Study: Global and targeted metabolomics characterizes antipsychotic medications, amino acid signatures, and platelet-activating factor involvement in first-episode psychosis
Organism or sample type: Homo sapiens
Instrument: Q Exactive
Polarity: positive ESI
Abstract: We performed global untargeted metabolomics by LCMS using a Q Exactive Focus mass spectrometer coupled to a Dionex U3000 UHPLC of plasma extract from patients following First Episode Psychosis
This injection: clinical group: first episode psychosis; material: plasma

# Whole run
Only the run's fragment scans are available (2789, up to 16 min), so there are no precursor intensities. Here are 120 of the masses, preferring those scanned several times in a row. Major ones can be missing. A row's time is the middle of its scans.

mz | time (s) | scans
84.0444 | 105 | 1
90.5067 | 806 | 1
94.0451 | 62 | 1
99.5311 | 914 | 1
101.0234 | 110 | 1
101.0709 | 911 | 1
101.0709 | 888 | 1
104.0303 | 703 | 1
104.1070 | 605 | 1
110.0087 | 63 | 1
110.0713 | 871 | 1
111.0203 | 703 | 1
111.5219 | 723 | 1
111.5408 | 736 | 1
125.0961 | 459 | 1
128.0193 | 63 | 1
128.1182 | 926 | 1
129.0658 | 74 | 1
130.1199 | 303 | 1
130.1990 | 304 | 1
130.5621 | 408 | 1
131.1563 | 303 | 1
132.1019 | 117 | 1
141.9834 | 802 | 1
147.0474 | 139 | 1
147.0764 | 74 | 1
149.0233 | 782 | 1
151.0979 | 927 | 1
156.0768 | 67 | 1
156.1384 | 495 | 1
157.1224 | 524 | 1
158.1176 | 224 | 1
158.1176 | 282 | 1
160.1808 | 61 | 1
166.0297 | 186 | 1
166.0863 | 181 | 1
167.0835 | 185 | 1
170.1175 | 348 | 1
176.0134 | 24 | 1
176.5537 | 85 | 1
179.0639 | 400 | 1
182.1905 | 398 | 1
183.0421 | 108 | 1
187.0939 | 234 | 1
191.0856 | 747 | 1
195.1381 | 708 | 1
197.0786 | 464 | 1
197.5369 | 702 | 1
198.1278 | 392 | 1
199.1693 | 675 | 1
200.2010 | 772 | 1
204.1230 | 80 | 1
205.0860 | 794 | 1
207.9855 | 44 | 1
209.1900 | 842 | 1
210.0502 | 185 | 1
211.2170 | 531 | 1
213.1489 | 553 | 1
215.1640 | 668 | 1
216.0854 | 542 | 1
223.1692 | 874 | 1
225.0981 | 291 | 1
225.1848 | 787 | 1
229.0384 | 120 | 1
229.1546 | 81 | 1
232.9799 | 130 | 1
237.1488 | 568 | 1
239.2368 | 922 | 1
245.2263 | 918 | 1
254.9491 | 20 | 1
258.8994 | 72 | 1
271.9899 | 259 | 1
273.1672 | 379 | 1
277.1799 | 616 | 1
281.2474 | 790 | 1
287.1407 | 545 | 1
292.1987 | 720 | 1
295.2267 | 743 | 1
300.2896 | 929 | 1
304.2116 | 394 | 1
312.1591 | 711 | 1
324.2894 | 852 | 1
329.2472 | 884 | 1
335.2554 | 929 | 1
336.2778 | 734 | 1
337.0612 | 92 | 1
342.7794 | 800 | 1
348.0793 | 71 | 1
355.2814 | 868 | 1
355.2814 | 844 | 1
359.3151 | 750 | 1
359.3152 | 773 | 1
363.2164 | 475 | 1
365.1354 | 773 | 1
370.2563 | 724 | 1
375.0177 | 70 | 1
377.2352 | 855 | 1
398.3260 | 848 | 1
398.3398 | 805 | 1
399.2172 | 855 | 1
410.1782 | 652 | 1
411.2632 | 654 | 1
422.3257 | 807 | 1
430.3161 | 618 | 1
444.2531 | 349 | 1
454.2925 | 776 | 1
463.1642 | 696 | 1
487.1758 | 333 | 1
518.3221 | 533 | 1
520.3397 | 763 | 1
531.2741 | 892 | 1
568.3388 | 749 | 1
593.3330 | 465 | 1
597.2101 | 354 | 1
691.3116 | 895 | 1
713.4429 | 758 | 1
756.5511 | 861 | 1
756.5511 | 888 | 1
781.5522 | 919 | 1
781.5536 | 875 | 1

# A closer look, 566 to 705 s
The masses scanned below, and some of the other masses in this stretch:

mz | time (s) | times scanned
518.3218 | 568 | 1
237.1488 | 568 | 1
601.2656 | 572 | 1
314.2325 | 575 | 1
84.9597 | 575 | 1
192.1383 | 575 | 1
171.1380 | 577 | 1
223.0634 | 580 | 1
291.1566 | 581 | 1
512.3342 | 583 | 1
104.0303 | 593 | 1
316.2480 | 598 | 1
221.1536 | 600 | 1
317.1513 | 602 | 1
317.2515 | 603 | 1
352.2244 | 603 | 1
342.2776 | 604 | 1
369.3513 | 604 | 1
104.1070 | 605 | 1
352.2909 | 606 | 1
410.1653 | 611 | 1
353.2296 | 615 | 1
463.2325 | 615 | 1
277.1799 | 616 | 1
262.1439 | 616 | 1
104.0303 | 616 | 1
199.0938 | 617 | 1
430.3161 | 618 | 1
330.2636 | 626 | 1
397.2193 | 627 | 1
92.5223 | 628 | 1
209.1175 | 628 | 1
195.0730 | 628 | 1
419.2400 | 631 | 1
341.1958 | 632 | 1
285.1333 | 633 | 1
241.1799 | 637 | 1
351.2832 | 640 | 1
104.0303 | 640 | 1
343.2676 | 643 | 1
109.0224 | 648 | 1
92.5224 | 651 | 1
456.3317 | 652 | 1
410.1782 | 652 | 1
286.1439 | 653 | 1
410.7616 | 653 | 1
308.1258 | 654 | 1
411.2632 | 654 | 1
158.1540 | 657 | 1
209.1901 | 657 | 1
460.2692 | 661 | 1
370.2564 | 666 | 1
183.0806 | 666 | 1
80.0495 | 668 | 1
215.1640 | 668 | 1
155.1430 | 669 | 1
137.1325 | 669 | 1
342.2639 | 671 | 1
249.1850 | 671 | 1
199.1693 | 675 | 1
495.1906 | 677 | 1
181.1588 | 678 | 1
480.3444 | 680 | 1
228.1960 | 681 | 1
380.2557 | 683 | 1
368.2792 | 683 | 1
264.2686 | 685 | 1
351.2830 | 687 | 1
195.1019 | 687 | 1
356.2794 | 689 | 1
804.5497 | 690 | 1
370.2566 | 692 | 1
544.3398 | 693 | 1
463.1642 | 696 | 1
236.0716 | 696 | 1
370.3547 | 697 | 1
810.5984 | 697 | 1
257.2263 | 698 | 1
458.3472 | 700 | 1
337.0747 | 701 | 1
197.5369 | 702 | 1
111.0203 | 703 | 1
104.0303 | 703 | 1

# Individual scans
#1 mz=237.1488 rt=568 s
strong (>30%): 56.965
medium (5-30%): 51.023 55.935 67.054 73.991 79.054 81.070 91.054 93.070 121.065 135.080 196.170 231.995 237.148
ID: Fragments with one fitting formula: 135.080 C9H11O+, 121.065 C8H9O+, 93.070 C7H9+, 91.054 C7H7+, 81.070 C6H9+, 79.054 C6H7+, 67.054 C5H7+, 51.023 C4H3+. No confident formula. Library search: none.

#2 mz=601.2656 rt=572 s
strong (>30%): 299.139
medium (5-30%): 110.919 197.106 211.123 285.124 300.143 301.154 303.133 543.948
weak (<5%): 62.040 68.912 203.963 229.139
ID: C33H37N4O7+; most likely C33H36N4O7 as [M+H]+. No structure assigned. Likely class: Tetrapyrroles and derivatives.
Peak formulas, by exact mass:
  211.123 C14H15N2+
  285.124 C16H17N2O3+
  299.139 C17H19N2O3+
  301.154 C17H21N2O3+
  303.133 C13H21NO7+•

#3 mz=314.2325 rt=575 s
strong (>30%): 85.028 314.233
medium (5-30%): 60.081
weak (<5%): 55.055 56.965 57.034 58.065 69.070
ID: Lipid: CAR 10:1 (C17H31NO4, [M+H]+).
Peak formulas, by exact mass:
  57.034 C3H5O+
  60.081 C3H10N+
  85.028 C4H5O2+
  314.233 C17H32NO4+ (precursor)

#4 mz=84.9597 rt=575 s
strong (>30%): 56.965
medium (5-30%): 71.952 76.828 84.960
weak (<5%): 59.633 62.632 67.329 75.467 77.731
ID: Reads as inorganic or metal-containing ion.

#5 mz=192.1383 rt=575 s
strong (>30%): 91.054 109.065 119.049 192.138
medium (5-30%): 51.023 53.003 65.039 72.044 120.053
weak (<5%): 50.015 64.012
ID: Level 2: DEET | C12H17NO | [M+H]+ | CCN(CC)C(=O)c1cccc(C)c1.
Peak formulas, by exact mass:
  65.039 C5H5+
  72.044 C3H6NO+
  91.054 C7H7+
  109.065 C7H9O+ (loss of C5H9N)
  119.049 C8H7O+ (loss of C4H11N)
  192.138 C12H18NO+ (precursor)

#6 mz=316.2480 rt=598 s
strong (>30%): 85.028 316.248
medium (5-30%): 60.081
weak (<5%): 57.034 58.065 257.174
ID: CAR 10:0, C17H33NO4, [M+H]+ (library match).
Peak formulas, by exact mass:
  57.034 C3H5O+
  60.081 C3H10N+
  85.028 C4H5O2+
  316.248 C17H34NO4+ (precursor)

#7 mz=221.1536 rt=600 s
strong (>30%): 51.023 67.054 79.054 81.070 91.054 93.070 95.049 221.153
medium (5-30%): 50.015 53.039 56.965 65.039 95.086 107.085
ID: Composition C14H21O2+; not identified further.
Peak formulas, by exact mass:
  50.015 C4H2+•
  51.023 C4H3+
  53.039 C4H5+
  65.039 C5H5+
  67.054 C5H7+
  79.054 C6H7+
  81.070 C6H9+
  91.054 C7H7+
  93.070 C7H9+
  95.049 C6H7O+
  95.086 C7H11+
  107.085 C8H11+
  221.153 C14H21O2+ (precursor)

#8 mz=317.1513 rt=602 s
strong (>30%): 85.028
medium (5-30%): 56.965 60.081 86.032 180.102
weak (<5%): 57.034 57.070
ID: Fragments with one fitting formula: 85.028 C4H5O2+, 60.081 C3H10N+. Often a marker: 85.028 (the acylcarnitine marker); isomers are possible. No confident formula. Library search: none.

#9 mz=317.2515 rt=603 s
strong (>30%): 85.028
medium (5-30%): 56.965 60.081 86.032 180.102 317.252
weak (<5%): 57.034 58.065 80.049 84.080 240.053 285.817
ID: Composition C17H34NO4+; not identified further. Likely class: Fatty Acyls. The selected precursor is its M+1 isotope peak.

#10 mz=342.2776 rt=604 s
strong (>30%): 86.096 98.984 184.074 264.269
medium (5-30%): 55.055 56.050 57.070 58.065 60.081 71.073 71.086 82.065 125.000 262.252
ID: Fragments with one fitting formula: 86.096 C5H12N+, 82.065 C5H8N+, 71.086 C5H11+, 60.081 C3H10N+, 58.065 C3H8N+, 57.070 C4H9+, 56.050 C3H6N+, 55.055 C4H7+. No confident formula. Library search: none.

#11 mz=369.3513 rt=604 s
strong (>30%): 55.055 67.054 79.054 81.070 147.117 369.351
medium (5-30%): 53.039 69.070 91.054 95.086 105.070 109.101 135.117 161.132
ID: Composition C27H45+; not identified further.
Peak formulas, by exact mass:
  53.039 C4H5+
  55.055 C4H7+
  67.054 C5H7+
  69.070 C5H9+
  79.054 C6H7+
  81.070 C6H9+
  91.054 C7H7+
  95.086 C7H11+
  105.070 C8H9+
  109.101 C8H13+
  135.117 C10H15+
  147.117 C11H15+
  161.132 C12H17+
  369.351 C27H45+ (precursor)

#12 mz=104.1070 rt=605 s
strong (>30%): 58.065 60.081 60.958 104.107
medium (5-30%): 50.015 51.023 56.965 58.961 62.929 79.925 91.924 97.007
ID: Composition C5H14NO+; not identified further.

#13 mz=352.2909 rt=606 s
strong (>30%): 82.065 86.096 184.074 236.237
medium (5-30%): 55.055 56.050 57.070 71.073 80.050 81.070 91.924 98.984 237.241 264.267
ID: Fragments with one fitting formula: 86.096 C5H12N+, 82.065 C5H8N+, 81.070 C6H9+, 80.050 C5H6N+, 57.070 C4H9+, 56.050 C3H6N+, 55.055 C4H7+. No confident formula. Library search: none.

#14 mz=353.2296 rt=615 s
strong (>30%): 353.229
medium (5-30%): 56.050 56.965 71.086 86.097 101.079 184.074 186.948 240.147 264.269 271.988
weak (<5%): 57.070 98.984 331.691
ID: Fragments with one fitting formula: 86.097 C5H12N+, 71.086 C5H11+, 57.070 C4H9+, 56.050 C3H6N+. No confident formula. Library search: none.

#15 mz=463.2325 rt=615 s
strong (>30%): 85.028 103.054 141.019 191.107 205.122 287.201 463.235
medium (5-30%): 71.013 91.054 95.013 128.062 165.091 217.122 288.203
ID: Composition C25H35O8+; not identified further.
Peak formulas, by exact mass:
  71.013 C3H3O2+
  85.028 C4H5O2+
  91.054 C7H7+
  95.013 C5H3O2+
  103.054 C8H7+
  128.062 C10H8+•
  141.019 C6H5O4+
  165.091 C10H13O2+
  191.107 C12H15O2+
  205.122 C13H17O2+
  217.122 C14H17O2+
  287.201 C19H27O2+
  463.235 C25H35O8+ (precursor)

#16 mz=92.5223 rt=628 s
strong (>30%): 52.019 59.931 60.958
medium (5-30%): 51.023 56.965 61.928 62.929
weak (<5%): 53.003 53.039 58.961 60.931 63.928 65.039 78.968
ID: No confident formula. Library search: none.

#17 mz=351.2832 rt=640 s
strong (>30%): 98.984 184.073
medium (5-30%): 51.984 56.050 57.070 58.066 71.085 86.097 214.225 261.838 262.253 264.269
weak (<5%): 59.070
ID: Fragments with one fitting formula: 86.097 C5H12N+, 71.085 C5H11+, 58.066 C3H8N+, 57.070 C4H9+, 56.050 C3H6N+. No confident formula. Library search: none.

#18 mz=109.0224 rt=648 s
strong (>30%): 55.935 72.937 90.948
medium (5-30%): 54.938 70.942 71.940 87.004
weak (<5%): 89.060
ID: Reads as inorganic or metal-containing ion.

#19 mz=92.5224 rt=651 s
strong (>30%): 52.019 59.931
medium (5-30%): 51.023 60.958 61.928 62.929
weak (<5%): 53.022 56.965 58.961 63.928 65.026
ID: No confident formula. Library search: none.

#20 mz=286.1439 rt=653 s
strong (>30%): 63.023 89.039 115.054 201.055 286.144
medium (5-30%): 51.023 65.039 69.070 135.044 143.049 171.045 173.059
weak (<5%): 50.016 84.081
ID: Tentative: Piperine (C17H19NO3, [M+H]+), O=C(C=CC=Cc1ccc2c(c1)OCO2)N1CCCCC1, or a close isomer.
Peak formulas, by exact mass:
  69.070 C5H9+
  84.081 C5H10N+
  89.039 C7H5+
  115.054 C9H7+
  135.044 C8H7O2+
  143.049 C10H7O+
  171.045 C11H7O2+
  173.059 C11H9O2+
  201.055 C12H9O3+ (loss of C5H11N)
  286.144 C17H20NO3+ (precursor)

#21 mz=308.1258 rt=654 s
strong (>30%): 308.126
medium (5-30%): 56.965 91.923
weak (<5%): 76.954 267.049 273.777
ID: Elutes with scan 20, and together they fit one molecule, C17H19NO3, as [M+H]+ there and [M+Na]+ here. The ion is then C17H19NNaO3+.

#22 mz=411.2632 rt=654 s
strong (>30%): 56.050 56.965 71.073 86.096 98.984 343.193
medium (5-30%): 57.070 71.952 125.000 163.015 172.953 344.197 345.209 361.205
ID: Fragments with one fitting formula: 86.096 C5H12N+, 57.070 C4H9+, 56.050 C3H6N+. Often a marker: 86.096 (leucine or isoleucine immonium); isomers are possible. No confident formula. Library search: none.

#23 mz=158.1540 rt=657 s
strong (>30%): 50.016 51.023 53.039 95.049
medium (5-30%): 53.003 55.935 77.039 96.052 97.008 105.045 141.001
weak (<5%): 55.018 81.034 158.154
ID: Best ion formula, uncertain: C9H20NO+. This spectrum alone may not be enough to confirm it.

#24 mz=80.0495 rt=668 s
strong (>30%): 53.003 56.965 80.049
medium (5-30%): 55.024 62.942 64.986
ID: Best ion formula, uncertain: C5H6N+. Much of the strong signal is not assigned to this ion.

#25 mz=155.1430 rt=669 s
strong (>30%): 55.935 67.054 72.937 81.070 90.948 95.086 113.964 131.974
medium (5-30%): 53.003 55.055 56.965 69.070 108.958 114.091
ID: Best ion formula, uncertain: C10H19O+. Much of the strong signal is not assigned to this ion.

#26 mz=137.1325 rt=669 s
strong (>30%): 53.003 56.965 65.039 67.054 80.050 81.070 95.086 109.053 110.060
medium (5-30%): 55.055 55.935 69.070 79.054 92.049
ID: Composition C10H17+; not identified further. Much of the strong signal is not assigned to this ion.

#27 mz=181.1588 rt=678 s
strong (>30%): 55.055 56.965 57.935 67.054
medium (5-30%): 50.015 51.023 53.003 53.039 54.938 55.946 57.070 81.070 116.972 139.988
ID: Best ion formula, uncertain: C12H21O+. Much of the strong signal is not assigned to this ion.

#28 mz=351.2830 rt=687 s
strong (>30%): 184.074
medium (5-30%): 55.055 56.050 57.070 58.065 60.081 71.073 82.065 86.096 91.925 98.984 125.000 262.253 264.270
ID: Fragments with one fitting formula: 86.096 C5H12N+, 82.065 C5H8N+, 60.081 C3H10N+, 58.065 C3H8N+, 57.070 C4H9+, 56.050 C3H6N+, 55.055 C4H7+. No confident formula. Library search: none.

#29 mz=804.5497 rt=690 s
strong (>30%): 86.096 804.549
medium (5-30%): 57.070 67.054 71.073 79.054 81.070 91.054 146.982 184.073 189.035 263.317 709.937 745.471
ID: Tentatively the lipid PC 36:4 (C44H80NO8P, [M+Na]+). This spectrum alone may not be enough to confirm it.
Peak formulas, by exact mass:
  57.070 C4H9+
  67.054 C5H7+
  79.054 C6H7+
  81.070 C6H9+
  86.096 C5H12N+
  91.054 C7H7+
  146.982 C2H5NaO4P+
  804.549 C44H80NNaO8P+ (precursor)

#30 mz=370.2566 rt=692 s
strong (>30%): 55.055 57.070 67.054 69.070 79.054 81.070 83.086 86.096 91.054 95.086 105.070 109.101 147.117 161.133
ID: Fragments with one fitting formula: 161.133 C12H17+, 147.117 C11H15+, 109.101 C8H13+, 105.070 C8H9+, 95.086 C7H11+, 91.054 C7H7+, 86.096 C5H12N+, 83.086 C6H11+, 81.070 C6H9+, 79.054 C6H7+, 69.070 C5H9+, 67.054 C5H7+, 57.070 C4H9+, 55.055 C4H7+. Often a marker: 91.054 (benzyl or tropylium); isomers are possible. Tentative formulas, best first: C18H37NNaO5+ 0.10. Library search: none.

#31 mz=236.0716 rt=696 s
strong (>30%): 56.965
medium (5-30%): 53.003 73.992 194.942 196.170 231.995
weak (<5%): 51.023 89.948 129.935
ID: Probably not a sample metabolite as such: calcium adduct ion, CaC12H15NNa+.

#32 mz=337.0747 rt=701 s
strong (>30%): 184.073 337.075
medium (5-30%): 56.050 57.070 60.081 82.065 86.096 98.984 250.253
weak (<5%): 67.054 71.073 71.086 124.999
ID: Fragments with one fitting formula: 86.096 C5H12N+, 82.065 C5H8N+, 71.086 C5H11+, 67.054 C5H7+, 60.081 C3H10N+, 57.070 C4H9+, 56.050 C3H6N+. No confident formula. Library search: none.

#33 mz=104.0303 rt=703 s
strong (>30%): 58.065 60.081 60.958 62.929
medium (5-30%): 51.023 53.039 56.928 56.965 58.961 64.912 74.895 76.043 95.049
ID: No confident formula. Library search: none.

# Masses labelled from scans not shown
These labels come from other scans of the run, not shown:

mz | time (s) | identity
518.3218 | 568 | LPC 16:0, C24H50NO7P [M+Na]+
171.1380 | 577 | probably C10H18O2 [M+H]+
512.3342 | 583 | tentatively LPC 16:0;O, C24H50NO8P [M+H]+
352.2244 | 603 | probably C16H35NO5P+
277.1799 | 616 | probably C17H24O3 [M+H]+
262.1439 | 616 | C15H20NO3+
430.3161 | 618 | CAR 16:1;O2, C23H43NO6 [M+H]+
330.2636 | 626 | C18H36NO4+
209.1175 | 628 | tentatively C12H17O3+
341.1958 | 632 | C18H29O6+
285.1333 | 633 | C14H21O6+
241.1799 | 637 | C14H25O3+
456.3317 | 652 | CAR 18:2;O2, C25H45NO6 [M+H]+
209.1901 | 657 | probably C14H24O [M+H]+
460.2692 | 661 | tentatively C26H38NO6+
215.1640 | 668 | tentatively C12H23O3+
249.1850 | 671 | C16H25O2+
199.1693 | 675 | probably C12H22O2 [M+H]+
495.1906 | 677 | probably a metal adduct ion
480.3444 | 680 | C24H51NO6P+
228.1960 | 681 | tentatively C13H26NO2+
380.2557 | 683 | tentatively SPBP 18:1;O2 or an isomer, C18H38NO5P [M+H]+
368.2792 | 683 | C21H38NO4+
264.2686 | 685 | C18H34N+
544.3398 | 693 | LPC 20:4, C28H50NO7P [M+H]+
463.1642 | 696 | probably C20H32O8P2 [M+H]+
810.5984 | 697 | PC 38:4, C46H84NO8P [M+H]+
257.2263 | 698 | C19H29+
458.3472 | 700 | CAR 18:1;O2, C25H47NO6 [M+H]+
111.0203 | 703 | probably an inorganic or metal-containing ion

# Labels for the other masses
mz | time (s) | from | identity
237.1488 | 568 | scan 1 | unlabelled
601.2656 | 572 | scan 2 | probably C33H36N4O7 [M+H]+
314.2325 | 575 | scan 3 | CAR 10:1, C17H31NO4 [M+H]+
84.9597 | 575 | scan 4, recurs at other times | probably an inorganic or metal-containing ion (perhaps background, or a peak's tail)
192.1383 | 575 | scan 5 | putatively DEET, C12H17NO [M+H]+
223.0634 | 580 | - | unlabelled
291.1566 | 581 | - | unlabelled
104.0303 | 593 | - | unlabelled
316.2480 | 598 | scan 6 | putatively CAR 10:0, C17H33NO4 [M+H]+
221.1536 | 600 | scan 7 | C14H21O2+
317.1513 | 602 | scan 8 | unlabelled
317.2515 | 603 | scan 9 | perhaps an isotope peak of C17H34NO4+
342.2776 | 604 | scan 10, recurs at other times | unlabelled (perhaps background, or a peak's tail)
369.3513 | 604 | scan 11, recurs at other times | C27H45+ (perhaps background, or a peak's tail)
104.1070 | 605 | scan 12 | probably C5H14NO+
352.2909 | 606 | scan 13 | unlabelled
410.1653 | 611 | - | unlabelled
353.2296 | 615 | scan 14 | unlabelled
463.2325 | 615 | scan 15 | C25H35O8+
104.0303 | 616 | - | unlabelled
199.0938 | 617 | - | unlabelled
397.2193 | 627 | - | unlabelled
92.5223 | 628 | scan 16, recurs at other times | unlabelled (perhaps background, or a peak's tail)
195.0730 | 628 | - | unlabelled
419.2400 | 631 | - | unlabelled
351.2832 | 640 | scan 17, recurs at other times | unlabelled (perhaps background, or a peak's tail)
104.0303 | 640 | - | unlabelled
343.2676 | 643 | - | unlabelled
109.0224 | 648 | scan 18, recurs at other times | probably an inorganic or metal-containing ion (perhaps background, or a peak's tail)
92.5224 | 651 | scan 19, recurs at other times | unlabelled (perhaps background, or a peak's tail)
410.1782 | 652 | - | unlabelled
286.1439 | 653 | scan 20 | tentatively Piperine or an isomer, C17H19NO3 [M+H]+
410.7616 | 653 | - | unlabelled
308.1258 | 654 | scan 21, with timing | probably [M+Na]+ of the molecule that gives 286.1439 (tentatively Piperine or an isomer)
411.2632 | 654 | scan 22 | unlabelled
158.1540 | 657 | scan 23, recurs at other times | tentatively C9H20NO+ (perhaps background, or a peak's tail)
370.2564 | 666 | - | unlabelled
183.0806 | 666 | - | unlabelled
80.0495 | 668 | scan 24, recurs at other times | tentatively C5H6N+ (the spectrum may be mixed) (perhaps background, or a peak's tail)
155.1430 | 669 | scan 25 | tentatively C10H19O+ (the spectrum may be mixed)
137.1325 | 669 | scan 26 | probably C10H17+ (the spectrum may be mixed)
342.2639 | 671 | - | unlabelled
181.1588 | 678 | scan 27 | tentatively C12H21O+ (the spectrum may be mixed)
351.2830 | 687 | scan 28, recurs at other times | unlabelled (perhaps background, or a peak's tail)
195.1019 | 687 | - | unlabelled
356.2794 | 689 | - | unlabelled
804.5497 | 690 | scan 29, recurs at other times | tentatively PC 36:4, C44H80NO8P [M+Na]+ (perhaps background, or a peak's tail)
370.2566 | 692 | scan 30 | unlabelled
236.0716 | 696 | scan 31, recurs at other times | probably a calcium adduct ion (perhaps background, or a peak's tail)
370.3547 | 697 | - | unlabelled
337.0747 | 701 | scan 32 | unlabelled
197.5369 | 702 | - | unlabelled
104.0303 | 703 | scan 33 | unlabelled

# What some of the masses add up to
- At 653 s, 2 masses probably come from one molecule, tentatively Piperine or an isomer (C17H19NO3): 286.1439 [M+H]+ and 308.1258 [M+Na]+.